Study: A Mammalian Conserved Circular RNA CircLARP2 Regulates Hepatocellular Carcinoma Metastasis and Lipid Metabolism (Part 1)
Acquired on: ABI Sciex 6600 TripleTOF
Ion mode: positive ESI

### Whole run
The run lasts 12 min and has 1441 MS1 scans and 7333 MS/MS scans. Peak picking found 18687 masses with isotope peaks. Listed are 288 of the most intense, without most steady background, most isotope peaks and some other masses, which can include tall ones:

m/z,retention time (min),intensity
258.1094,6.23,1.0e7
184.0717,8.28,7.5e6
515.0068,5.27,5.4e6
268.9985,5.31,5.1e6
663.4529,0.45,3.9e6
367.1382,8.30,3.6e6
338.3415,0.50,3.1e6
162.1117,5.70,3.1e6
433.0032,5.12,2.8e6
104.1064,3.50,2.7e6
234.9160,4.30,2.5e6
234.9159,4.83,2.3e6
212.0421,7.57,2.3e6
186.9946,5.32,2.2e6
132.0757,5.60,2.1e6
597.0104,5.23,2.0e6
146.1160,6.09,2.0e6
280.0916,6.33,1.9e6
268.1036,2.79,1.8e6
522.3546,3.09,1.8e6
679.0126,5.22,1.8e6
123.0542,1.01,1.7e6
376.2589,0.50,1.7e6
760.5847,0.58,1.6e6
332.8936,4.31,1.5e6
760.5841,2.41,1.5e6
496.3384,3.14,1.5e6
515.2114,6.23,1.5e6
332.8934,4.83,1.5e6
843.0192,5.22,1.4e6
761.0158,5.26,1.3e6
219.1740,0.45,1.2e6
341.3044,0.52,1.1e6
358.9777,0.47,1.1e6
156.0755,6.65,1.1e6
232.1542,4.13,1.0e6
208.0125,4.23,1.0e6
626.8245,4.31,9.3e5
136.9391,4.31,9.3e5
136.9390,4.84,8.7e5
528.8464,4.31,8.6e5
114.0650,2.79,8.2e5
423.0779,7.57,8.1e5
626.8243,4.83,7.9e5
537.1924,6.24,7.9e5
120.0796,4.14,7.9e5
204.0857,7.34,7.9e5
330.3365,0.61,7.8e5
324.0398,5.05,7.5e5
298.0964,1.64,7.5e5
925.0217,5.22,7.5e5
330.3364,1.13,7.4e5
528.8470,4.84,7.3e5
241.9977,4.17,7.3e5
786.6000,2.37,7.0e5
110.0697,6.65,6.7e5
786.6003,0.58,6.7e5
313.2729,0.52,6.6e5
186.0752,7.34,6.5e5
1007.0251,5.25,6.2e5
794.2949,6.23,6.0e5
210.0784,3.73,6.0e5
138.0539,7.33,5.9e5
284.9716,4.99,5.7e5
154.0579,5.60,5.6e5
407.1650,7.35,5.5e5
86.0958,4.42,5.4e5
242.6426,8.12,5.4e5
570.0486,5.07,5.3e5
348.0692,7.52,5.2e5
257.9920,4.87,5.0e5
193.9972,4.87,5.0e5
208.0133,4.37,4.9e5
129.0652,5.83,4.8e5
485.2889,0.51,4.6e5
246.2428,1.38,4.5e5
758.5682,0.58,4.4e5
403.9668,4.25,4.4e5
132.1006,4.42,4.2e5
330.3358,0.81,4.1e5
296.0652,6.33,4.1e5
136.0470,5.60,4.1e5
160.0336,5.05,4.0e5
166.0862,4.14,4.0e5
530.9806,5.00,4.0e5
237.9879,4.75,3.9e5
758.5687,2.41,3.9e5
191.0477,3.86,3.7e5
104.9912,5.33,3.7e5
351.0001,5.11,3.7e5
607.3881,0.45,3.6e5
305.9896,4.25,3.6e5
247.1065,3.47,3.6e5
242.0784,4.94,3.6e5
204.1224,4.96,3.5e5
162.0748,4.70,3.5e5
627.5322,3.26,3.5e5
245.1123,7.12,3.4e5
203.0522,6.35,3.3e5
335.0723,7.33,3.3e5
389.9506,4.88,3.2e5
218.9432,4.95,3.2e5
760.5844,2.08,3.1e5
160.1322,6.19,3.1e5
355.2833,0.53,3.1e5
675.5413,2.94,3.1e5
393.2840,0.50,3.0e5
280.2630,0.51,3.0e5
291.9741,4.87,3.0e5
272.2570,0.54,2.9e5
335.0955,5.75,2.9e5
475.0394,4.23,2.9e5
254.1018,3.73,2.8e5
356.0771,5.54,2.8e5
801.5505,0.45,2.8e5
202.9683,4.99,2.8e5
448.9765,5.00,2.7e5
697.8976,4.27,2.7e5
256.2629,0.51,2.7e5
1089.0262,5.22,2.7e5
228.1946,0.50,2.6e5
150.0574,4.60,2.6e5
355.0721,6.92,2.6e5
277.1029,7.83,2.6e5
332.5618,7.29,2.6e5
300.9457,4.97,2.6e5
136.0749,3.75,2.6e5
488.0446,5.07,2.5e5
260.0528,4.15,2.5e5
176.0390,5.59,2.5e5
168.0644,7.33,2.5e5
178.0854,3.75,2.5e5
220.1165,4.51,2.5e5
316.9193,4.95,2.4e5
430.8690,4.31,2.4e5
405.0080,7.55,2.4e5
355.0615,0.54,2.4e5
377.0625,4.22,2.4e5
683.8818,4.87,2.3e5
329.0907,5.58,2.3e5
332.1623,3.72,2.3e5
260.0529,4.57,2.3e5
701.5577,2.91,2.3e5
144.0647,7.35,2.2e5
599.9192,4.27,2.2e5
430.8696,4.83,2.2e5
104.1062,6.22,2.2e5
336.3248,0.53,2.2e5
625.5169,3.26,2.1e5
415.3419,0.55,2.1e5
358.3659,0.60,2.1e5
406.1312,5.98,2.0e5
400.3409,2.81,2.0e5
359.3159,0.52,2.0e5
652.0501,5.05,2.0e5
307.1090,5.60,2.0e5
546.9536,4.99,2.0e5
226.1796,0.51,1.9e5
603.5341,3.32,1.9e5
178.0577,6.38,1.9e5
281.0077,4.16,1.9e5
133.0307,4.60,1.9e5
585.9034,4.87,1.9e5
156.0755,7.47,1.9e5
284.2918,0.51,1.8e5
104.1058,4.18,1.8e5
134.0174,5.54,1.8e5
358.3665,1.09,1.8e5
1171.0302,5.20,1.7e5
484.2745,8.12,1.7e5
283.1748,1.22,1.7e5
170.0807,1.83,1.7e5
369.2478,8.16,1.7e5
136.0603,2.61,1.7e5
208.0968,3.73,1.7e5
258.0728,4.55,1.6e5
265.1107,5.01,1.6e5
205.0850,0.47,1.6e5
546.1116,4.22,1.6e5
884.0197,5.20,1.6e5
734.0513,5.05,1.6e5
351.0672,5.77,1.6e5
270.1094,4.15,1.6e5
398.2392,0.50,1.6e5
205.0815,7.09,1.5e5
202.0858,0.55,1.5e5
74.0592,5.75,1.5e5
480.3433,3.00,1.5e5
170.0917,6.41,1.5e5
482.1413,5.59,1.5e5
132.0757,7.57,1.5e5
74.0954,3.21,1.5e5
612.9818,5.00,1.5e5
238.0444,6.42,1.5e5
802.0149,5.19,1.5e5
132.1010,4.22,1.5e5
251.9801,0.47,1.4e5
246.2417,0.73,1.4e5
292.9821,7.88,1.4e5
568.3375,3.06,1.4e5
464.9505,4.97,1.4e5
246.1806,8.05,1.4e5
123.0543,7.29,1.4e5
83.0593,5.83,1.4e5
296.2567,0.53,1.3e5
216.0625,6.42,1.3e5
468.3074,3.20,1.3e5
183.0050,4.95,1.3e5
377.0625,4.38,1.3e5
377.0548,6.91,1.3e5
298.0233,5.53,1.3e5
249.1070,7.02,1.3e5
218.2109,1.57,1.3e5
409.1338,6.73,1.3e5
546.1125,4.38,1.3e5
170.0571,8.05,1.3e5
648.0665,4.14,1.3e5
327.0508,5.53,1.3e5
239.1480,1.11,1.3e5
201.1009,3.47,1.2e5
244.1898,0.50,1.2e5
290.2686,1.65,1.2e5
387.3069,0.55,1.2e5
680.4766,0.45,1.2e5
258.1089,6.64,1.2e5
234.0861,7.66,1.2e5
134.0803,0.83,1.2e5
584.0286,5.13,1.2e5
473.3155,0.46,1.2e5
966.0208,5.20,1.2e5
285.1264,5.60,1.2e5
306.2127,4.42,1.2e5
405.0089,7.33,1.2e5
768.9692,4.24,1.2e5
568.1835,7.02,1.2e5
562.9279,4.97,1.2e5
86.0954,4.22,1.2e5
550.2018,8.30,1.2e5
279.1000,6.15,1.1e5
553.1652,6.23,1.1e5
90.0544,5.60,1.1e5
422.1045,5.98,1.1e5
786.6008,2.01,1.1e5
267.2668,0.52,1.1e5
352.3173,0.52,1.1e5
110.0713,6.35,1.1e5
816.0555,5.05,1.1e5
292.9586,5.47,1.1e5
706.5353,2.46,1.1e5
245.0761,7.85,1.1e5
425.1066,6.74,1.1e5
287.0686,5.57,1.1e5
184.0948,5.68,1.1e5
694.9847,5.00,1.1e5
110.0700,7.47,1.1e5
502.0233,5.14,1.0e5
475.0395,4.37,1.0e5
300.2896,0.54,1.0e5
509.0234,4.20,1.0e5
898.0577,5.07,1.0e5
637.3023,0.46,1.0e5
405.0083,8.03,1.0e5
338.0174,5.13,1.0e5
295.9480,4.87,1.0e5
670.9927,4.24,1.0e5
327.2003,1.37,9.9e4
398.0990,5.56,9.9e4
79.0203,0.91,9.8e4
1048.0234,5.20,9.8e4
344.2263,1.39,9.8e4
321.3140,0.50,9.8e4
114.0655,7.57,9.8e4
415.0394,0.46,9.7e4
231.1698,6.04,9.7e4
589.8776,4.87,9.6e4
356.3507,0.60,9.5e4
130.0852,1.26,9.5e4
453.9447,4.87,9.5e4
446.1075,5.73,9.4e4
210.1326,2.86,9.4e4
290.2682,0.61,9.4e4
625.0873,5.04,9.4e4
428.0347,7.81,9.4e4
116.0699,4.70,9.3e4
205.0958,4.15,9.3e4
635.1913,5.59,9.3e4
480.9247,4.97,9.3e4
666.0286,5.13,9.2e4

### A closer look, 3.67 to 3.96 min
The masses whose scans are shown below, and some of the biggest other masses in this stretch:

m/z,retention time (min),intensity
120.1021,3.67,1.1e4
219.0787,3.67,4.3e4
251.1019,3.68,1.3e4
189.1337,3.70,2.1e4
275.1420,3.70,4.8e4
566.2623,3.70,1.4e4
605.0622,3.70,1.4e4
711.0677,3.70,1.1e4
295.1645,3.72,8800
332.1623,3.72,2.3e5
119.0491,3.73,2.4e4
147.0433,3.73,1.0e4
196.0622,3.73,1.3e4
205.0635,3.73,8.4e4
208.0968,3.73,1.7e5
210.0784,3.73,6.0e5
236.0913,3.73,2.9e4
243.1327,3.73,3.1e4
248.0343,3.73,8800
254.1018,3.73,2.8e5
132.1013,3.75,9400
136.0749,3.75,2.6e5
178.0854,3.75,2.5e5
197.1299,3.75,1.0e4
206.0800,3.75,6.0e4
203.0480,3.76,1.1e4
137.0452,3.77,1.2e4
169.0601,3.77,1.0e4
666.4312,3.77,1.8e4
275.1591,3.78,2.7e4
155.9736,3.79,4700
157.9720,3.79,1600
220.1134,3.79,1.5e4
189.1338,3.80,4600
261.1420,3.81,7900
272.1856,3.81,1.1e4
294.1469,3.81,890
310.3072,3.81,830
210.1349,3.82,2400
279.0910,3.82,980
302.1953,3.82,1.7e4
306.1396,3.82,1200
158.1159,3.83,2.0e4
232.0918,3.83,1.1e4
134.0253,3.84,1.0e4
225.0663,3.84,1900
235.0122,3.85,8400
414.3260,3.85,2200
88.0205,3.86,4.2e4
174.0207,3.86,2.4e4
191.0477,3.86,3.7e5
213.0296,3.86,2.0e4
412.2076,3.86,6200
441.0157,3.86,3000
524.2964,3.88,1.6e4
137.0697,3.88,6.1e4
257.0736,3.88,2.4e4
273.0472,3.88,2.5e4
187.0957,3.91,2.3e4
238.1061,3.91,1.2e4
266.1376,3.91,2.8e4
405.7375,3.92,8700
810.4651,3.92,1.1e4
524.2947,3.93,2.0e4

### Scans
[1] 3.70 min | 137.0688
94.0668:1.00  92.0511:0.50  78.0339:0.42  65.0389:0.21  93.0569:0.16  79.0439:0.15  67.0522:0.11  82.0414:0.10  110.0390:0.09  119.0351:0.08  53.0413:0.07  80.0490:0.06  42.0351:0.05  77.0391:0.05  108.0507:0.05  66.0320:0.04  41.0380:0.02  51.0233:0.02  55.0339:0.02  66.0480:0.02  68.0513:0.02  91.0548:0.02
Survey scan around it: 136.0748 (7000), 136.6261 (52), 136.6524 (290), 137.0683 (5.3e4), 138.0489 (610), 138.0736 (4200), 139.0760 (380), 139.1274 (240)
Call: No confident match or formula.

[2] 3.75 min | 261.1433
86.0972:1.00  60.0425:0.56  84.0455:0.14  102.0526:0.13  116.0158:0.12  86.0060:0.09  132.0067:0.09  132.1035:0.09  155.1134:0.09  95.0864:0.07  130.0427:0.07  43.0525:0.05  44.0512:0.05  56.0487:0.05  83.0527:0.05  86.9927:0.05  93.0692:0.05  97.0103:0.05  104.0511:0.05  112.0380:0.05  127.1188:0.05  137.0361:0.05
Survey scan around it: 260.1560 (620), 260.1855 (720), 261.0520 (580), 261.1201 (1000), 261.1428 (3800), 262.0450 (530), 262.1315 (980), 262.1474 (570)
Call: Best ion formula, uncertain: C11H21N2O5+.
Peaks:
- 56.0487 C3H6N+
- 84.0455 C4H6NO+
- 86.0972 C5H12N+
- 93.0692 C7H9+
- 95.0864 C7H11+
- 112.0380 C5H6NO2+

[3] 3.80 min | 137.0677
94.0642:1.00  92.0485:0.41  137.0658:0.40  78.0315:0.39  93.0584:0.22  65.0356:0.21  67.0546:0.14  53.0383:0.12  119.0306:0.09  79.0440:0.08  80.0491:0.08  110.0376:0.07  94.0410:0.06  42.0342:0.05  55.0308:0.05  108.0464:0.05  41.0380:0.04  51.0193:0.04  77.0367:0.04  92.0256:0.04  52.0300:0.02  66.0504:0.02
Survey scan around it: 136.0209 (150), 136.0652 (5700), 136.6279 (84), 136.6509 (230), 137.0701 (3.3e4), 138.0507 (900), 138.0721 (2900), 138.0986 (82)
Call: Ion formula C7H9N2O+; adduct and structure open.
Peaks:
- 42.0342 C2H4N+ loss of C5H5NO
- 53.0383 C4H5+ loss of C3H4N2O
- 67.0546 C5H7+ loss of C2H2N2O
- 80.0491 C5H6N+ loss of C2H3NO
- 92.0485 C6H6N+ loss of CH3NO
- 94.0642 C6H8N+ loss of HNCO

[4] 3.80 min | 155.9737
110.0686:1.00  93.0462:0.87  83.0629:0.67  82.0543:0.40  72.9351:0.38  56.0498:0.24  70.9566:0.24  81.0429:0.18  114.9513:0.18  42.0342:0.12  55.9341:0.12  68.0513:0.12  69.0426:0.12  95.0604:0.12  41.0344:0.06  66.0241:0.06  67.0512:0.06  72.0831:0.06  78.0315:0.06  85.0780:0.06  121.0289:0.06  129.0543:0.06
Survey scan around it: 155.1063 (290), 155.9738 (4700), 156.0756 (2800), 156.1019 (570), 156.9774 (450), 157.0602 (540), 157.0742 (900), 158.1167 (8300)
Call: Not annotated.

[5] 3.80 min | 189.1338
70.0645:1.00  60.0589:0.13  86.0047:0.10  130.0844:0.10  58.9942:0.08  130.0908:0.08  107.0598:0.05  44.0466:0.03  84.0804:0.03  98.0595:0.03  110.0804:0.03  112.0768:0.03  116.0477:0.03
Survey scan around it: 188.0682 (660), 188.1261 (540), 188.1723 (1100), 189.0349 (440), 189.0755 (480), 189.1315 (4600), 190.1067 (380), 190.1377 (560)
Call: C7H17N4O2+; most likely C7H16N4O2 as [M+H]+. No structure assigned.
Peaks:
- 70.0645 C4H8N+
- 107.0598 C6H7N2+
Ranked candidates for C7H16N4O2 [M+H]+:
- Arginine methyl ester, COC(=O)C(N)CCCN=C(N)N, p=11%
- other, p=89%

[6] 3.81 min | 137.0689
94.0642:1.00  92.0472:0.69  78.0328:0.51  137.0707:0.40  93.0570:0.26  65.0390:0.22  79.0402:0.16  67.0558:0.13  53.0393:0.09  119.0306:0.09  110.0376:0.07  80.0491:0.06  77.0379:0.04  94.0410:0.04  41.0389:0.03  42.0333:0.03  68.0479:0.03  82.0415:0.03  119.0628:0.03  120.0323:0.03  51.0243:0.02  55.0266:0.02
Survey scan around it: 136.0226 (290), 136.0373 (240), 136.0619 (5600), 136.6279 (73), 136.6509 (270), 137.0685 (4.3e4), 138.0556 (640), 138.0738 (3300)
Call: Ion formula C7H9N2O+; adduct and structure open.
Peaks:
- 53.0393 C4H5+ loss of C3H4N2O
- 65.0390 C5H5+ loss of C2H4N2O
- 77.0379 C6H5+ loss of CH4N2O
- 78.0328 C5H4N+ loss of C2H5NO
- 80.0491 C5H6N+ loss of C2H3NO
- 94.0642 C6H8N+ loss of HNCO
- 137.0707 C7H9N2O+ precursor

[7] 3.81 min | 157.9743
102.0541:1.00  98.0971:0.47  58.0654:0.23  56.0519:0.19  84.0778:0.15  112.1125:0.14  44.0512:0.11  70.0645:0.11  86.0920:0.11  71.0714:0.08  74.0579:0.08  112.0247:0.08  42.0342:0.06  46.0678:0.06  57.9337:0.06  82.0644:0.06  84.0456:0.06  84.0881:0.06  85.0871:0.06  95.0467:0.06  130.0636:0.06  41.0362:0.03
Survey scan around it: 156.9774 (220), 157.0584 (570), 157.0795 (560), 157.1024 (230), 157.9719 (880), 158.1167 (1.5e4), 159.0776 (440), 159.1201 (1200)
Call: Unknown. The spectrum may be mixed.

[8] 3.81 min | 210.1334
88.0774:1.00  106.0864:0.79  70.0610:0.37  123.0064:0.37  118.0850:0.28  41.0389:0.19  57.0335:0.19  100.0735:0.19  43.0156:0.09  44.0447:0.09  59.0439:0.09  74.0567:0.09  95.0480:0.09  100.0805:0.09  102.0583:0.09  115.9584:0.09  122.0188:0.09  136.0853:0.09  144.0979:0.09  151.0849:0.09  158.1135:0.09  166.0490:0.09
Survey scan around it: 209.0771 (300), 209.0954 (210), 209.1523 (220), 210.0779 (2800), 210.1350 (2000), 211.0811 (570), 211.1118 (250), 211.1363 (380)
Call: Best ion formula, uncertain: C8H20NO5+. This scan alone may not settle the call. The spectrum may be mixed.

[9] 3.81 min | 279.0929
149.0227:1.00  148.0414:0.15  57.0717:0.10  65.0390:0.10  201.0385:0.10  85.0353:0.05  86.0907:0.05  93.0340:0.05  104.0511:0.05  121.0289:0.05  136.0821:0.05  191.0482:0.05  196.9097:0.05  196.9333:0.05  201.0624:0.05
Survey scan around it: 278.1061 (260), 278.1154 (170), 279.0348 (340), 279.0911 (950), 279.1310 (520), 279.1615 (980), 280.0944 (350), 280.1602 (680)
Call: Ion formula C18H16OP+; adduct and structure open. Some main peaks are unassigned, so the spectrum may be mixed. The spectrum may be mixed.

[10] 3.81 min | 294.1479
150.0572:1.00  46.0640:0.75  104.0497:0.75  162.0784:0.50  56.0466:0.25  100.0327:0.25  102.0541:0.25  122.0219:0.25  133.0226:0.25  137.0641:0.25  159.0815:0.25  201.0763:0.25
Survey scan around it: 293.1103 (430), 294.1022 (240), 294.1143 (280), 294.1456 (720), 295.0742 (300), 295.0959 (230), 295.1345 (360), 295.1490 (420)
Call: Fragments with one fitting formula: 104.0497 C7H6N+, 102.0541 C4H8NO2+, 46.0640 C2H8N+. The spectrum may be mixed.

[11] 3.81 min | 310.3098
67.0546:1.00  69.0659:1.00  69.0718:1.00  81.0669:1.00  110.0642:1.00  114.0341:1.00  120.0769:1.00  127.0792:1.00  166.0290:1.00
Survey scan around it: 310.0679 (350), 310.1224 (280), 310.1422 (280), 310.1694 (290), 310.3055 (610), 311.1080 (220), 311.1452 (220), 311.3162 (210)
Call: Best ion formula, uncertain: C20H40NO+. Some main peaks are unassigned, so the spectrum may be mixed.

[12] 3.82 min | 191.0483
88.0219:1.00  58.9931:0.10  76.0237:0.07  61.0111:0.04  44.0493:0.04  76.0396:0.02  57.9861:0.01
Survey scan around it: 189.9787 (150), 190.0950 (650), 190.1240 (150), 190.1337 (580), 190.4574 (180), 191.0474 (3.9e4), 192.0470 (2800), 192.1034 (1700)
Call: C6H11N2O3S+; most likely C6H10N2O3S as [M+H]+. No structure assigned. Likely class: Carboxylic acids and derivatives.
Peaks:
- 88.0219 C3H6NS+
Ranked candidates for C6H10N2O3S [M+H]+:
- 2-[[(4R)-1,3-thiazolidine-4-carbonyl]amino]acetic acid, O=C(O)CNC(=O)C1CSCN1 (in silico), p=19%
- other, p=81%

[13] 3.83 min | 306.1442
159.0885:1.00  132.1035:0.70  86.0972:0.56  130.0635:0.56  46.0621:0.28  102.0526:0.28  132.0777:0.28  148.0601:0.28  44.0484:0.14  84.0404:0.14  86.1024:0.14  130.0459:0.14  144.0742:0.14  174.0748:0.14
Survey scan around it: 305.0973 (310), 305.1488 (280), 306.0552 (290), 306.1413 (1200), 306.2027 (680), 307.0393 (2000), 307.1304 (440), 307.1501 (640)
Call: Fragments with one fitting formula: 86.0972 C5H12N+, 44.0484 C2H6N+. The spectrum may be mixed.

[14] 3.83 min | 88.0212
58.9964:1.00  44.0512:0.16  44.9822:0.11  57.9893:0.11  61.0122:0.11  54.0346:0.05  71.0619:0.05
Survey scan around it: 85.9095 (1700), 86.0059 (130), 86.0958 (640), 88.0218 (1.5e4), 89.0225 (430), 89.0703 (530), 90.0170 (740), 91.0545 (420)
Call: Appears at about the same time as scan 12, whose fragments include this mass, so it may be a piece broken off in the ion source. Without that clue: Ion formula C3H6NS+; adduct and structure open. Possibly formed in the source.
Peaks:
- 54.0346 C3H4N+ loss of H2S
- 58.9964 C2H3S+ loss of CH3N

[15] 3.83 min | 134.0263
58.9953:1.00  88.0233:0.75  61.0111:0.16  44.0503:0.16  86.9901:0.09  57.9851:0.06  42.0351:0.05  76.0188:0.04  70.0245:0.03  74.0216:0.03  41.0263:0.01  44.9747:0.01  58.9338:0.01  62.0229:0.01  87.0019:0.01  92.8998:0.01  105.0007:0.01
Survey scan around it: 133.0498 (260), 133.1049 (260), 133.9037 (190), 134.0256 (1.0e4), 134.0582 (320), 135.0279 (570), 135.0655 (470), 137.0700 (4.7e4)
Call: Thiazolidine-4-carboxylic acid, C4H7NO2S, [M+H]+, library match (level 2). SMILES O=C(O)C1CSCN1.
Peaks:
- 42.0351 C2H4N+ loss of C2H4O2S
- 44.0503 C2H6N+ loss of C2H2O2S
- 58.9953 C2H3S+ loss of C2H5NO2
- 61.0111 C2H5S+ loss of C2H3NO2
- 86.9901 C3H3OS+ loss of CH5NO
- 105.0007 C3H5O2S+ loss of CH3N

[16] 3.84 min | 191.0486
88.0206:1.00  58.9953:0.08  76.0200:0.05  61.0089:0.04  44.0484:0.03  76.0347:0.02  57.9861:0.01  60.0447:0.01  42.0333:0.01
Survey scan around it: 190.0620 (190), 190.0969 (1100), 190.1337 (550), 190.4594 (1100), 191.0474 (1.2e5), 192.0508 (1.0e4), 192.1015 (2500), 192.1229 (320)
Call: C6H11N2O3S+; most likely C6H10N2O3S as [M+H]+. No structure assigned.
Peaks:
- 58.9953 C2H3S+
- 76.0200 C2H6NS+
- 88.0206 C3H6NS+
Ranked candidates for C6H10N2O3S [M+H]+:
- 2-[[(4R)-1,3-thiazolidine-4-carbonyl]amino]acetic acid, O=C(O)CNC(=O)C1CSCN1 (in silico), p=22%
- other, p=78%

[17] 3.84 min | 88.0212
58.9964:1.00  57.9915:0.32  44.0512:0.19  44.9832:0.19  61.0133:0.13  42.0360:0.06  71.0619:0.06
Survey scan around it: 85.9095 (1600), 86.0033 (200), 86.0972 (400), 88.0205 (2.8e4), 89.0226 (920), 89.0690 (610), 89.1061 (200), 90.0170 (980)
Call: Comes out with scan 12, which has this ion among its fragments, so it may be a piece formed before the scan. From this scan alone: Ion formula C3H6NS+; adduct and structure open. Possibly formed in the source.
Peaks:
- 58.9964 C2H3S+ loss of CH3N

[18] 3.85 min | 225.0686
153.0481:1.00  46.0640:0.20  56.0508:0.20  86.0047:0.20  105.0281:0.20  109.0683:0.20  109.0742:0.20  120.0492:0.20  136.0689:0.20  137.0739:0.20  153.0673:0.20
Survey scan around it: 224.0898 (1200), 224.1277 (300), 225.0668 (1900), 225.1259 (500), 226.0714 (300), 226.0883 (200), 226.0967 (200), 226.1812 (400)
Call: Fragments with one fitting formula: 56.0508 C3H6N+, 46.0640 C2H8N+. Candidate ion formulas, none certain: C10H13N2O2S+, score 0.38.

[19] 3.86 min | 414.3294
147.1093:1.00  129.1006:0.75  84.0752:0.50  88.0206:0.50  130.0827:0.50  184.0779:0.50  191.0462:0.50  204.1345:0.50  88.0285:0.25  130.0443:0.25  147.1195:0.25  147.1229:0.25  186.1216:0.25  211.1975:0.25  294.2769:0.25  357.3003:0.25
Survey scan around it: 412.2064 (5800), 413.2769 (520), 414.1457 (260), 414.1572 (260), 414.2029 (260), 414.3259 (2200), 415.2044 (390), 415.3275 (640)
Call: Best ion formula, uncertain: C22H44N3O4+. This scan alone may not settle the call. Some main peaks are unassigned, so the spectrum may be mixed.

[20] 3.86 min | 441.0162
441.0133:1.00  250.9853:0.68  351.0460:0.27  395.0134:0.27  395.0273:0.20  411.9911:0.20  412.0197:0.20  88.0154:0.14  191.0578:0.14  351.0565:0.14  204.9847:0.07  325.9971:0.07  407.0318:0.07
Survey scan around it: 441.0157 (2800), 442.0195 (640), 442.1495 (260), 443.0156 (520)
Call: Precursor loses H2S to 407.0318, CH2O2 to 395.0134.

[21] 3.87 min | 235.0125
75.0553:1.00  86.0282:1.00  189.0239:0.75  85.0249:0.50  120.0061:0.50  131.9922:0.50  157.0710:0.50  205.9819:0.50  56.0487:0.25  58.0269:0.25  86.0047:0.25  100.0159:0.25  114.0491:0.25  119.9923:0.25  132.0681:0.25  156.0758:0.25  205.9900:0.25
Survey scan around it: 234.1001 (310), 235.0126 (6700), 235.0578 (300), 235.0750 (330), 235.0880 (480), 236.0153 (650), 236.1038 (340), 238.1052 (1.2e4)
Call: Elutes with scan 12, and the two masses fit one molecule, C6H10N2O3S, as [M+H]+ there and [M+2Na-H]+ here. From this scan alone: Fragments with one fitting formula: 75.0553 C2H7N2O+, 56.0487 C3H6N+.

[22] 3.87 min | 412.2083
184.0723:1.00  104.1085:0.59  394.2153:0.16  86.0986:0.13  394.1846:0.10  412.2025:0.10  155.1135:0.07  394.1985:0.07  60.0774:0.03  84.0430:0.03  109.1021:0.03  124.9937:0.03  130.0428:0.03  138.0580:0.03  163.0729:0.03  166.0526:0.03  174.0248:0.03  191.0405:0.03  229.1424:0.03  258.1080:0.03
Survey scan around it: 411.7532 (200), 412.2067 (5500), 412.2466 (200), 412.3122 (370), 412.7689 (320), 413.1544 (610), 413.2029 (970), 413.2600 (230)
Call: C17H35NO8P+; most likely C17H34NO8P as [M+H]+. No structure assigned. Likely class: Glycerophospholipids.
Peaks:
- 184.0723 C5H15NO4P+
- 394.1985 C17H33NO7P+ loss of H2O

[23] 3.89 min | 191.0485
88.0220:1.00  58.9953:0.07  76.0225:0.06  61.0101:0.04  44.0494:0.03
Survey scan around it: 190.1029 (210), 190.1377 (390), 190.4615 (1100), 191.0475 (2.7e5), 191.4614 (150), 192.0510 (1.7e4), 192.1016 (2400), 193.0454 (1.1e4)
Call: Ion formula C6H11N2O3S+; adduct and structure open. Likely class: Carboxylic acids and derivatives.
Peaks:
- 58.9953 C2H3S+
- 76.0225 C2H6NS+
- 88.0220 C3H6NS+

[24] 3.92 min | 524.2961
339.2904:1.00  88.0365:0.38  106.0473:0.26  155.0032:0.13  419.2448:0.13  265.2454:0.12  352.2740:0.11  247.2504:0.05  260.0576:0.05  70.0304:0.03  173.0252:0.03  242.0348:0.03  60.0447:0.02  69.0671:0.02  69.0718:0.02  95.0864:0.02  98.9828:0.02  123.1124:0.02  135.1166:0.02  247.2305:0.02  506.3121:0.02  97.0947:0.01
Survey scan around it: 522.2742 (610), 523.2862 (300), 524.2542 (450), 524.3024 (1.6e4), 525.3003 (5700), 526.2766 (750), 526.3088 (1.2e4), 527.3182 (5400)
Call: [M+H]+ of LPS 18:1, C24H46NO9P.
Peaks:
- 339.2904 C21H39O3+
- 419.2448 C24H35O6+

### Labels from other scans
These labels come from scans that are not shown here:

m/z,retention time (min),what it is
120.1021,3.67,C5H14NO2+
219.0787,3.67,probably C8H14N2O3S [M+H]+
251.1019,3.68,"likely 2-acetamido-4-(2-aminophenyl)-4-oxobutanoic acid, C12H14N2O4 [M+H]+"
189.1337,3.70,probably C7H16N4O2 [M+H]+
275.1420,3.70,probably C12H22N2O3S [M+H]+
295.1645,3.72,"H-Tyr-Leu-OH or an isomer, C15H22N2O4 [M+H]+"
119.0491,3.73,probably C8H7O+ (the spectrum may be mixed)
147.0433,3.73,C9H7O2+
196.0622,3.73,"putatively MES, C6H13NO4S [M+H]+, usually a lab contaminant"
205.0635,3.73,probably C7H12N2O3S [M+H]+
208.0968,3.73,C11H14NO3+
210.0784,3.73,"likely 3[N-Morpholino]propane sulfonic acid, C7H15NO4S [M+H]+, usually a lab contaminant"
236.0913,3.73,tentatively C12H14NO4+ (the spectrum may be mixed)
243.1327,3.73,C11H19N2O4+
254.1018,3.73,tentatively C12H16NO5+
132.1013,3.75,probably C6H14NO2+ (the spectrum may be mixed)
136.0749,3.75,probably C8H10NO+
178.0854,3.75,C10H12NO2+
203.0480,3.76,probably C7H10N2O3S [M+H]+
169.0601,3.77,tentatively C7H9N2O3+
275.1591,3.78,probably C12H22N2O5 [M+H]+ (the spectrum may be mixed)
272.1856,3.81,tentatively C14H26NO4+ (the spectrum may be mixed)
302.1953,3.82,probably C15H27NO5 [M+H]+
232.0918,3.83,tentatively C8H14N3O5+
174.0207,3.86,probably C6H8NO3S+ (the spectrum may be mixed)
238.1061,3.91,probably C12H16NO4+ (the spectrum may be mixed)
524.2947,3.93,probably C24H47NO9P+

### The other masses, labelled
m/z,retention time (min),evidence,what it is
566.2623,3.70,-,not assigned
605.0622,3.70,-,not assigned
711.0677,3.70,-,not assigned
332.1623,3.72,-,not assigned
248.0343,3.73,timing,"probably [M+K]+ of the molecule that gives 210.0784 (likely 3[N-Morpholino]propane sulfonic acid), usually a lab contaminant"
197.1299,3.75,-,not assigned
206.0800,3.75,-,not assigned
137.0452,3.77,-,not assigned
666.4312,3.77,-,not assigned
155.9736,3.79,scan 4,not assigned
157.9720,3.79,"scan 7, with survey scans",probably an isotope peak of 155.9736
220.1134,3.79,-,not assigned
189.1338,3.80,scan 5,probably C7H16N4O2 [M+H]+
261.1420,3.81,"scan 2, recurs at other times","tentatively C11H21N2O5+ (perhaps background, or a peak's tail)"
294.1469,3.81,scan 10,not assigned
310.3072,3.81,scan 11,tentatively C20H40NO+ (the spectrum may be mixed)
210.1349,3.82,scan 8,tentatively C8H20NO5+ (the spectrum may be mixed)
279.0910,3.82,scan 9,probably C18H16OP+ (the spectrum may be mixed)
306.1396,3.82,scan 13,not assigned
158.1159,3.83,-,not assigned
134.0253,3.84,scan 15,"putatively Thiazolidine-4-carboxylic acid, C4H7NO2S [M+H]+"
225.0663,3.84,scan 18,not assigned
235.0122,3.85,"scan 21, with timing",probably [M+2Na-H]+ of the molecule that gives 191.0477 (C6H10N2O3S)
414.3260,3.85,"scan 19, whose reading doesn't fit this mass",not assigned
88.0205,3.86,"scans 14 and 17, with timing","C3H6NS+, probably an in-source fragment of the molecule that gives 191.0477 (C6H10N2O3S)"
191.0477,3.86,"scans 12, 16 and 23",probably C6H10N2O3S [M+H]+
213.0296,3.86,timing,probably [M+Na]+ of the molecule that gives 191.0477 (C6H10N2O3S)
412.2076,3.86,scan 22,probably C17H34NO8P [M+H]+
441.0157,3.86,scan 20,not assigned
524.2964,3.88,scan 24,"LPS 18:1, C24H46NO9P [M+H]+"
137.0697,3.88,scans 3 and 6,C7H9N2O+
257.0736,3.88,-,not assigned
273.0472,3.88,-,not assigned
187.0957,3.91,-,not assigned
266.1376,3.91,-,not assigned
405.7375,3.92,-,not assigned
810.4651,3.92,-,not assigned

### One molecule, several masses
- At 3.73 min, 2 masses probably come from one molecule, likely 3[N-Morpholino]propane sulfonic acid (C7H15NO4S), usually a lab contaminant: 210.0784 [M+H]+ and 248.0343 [M+K]+.
- At 3.86 min, 4 masses probably come from one molecule, C6H10N2O3S: 191.0477 [M+H]+, 213.0296 [M+Na]+, 235.0122 [M+2Na-H]+ and 88.0205 fragment.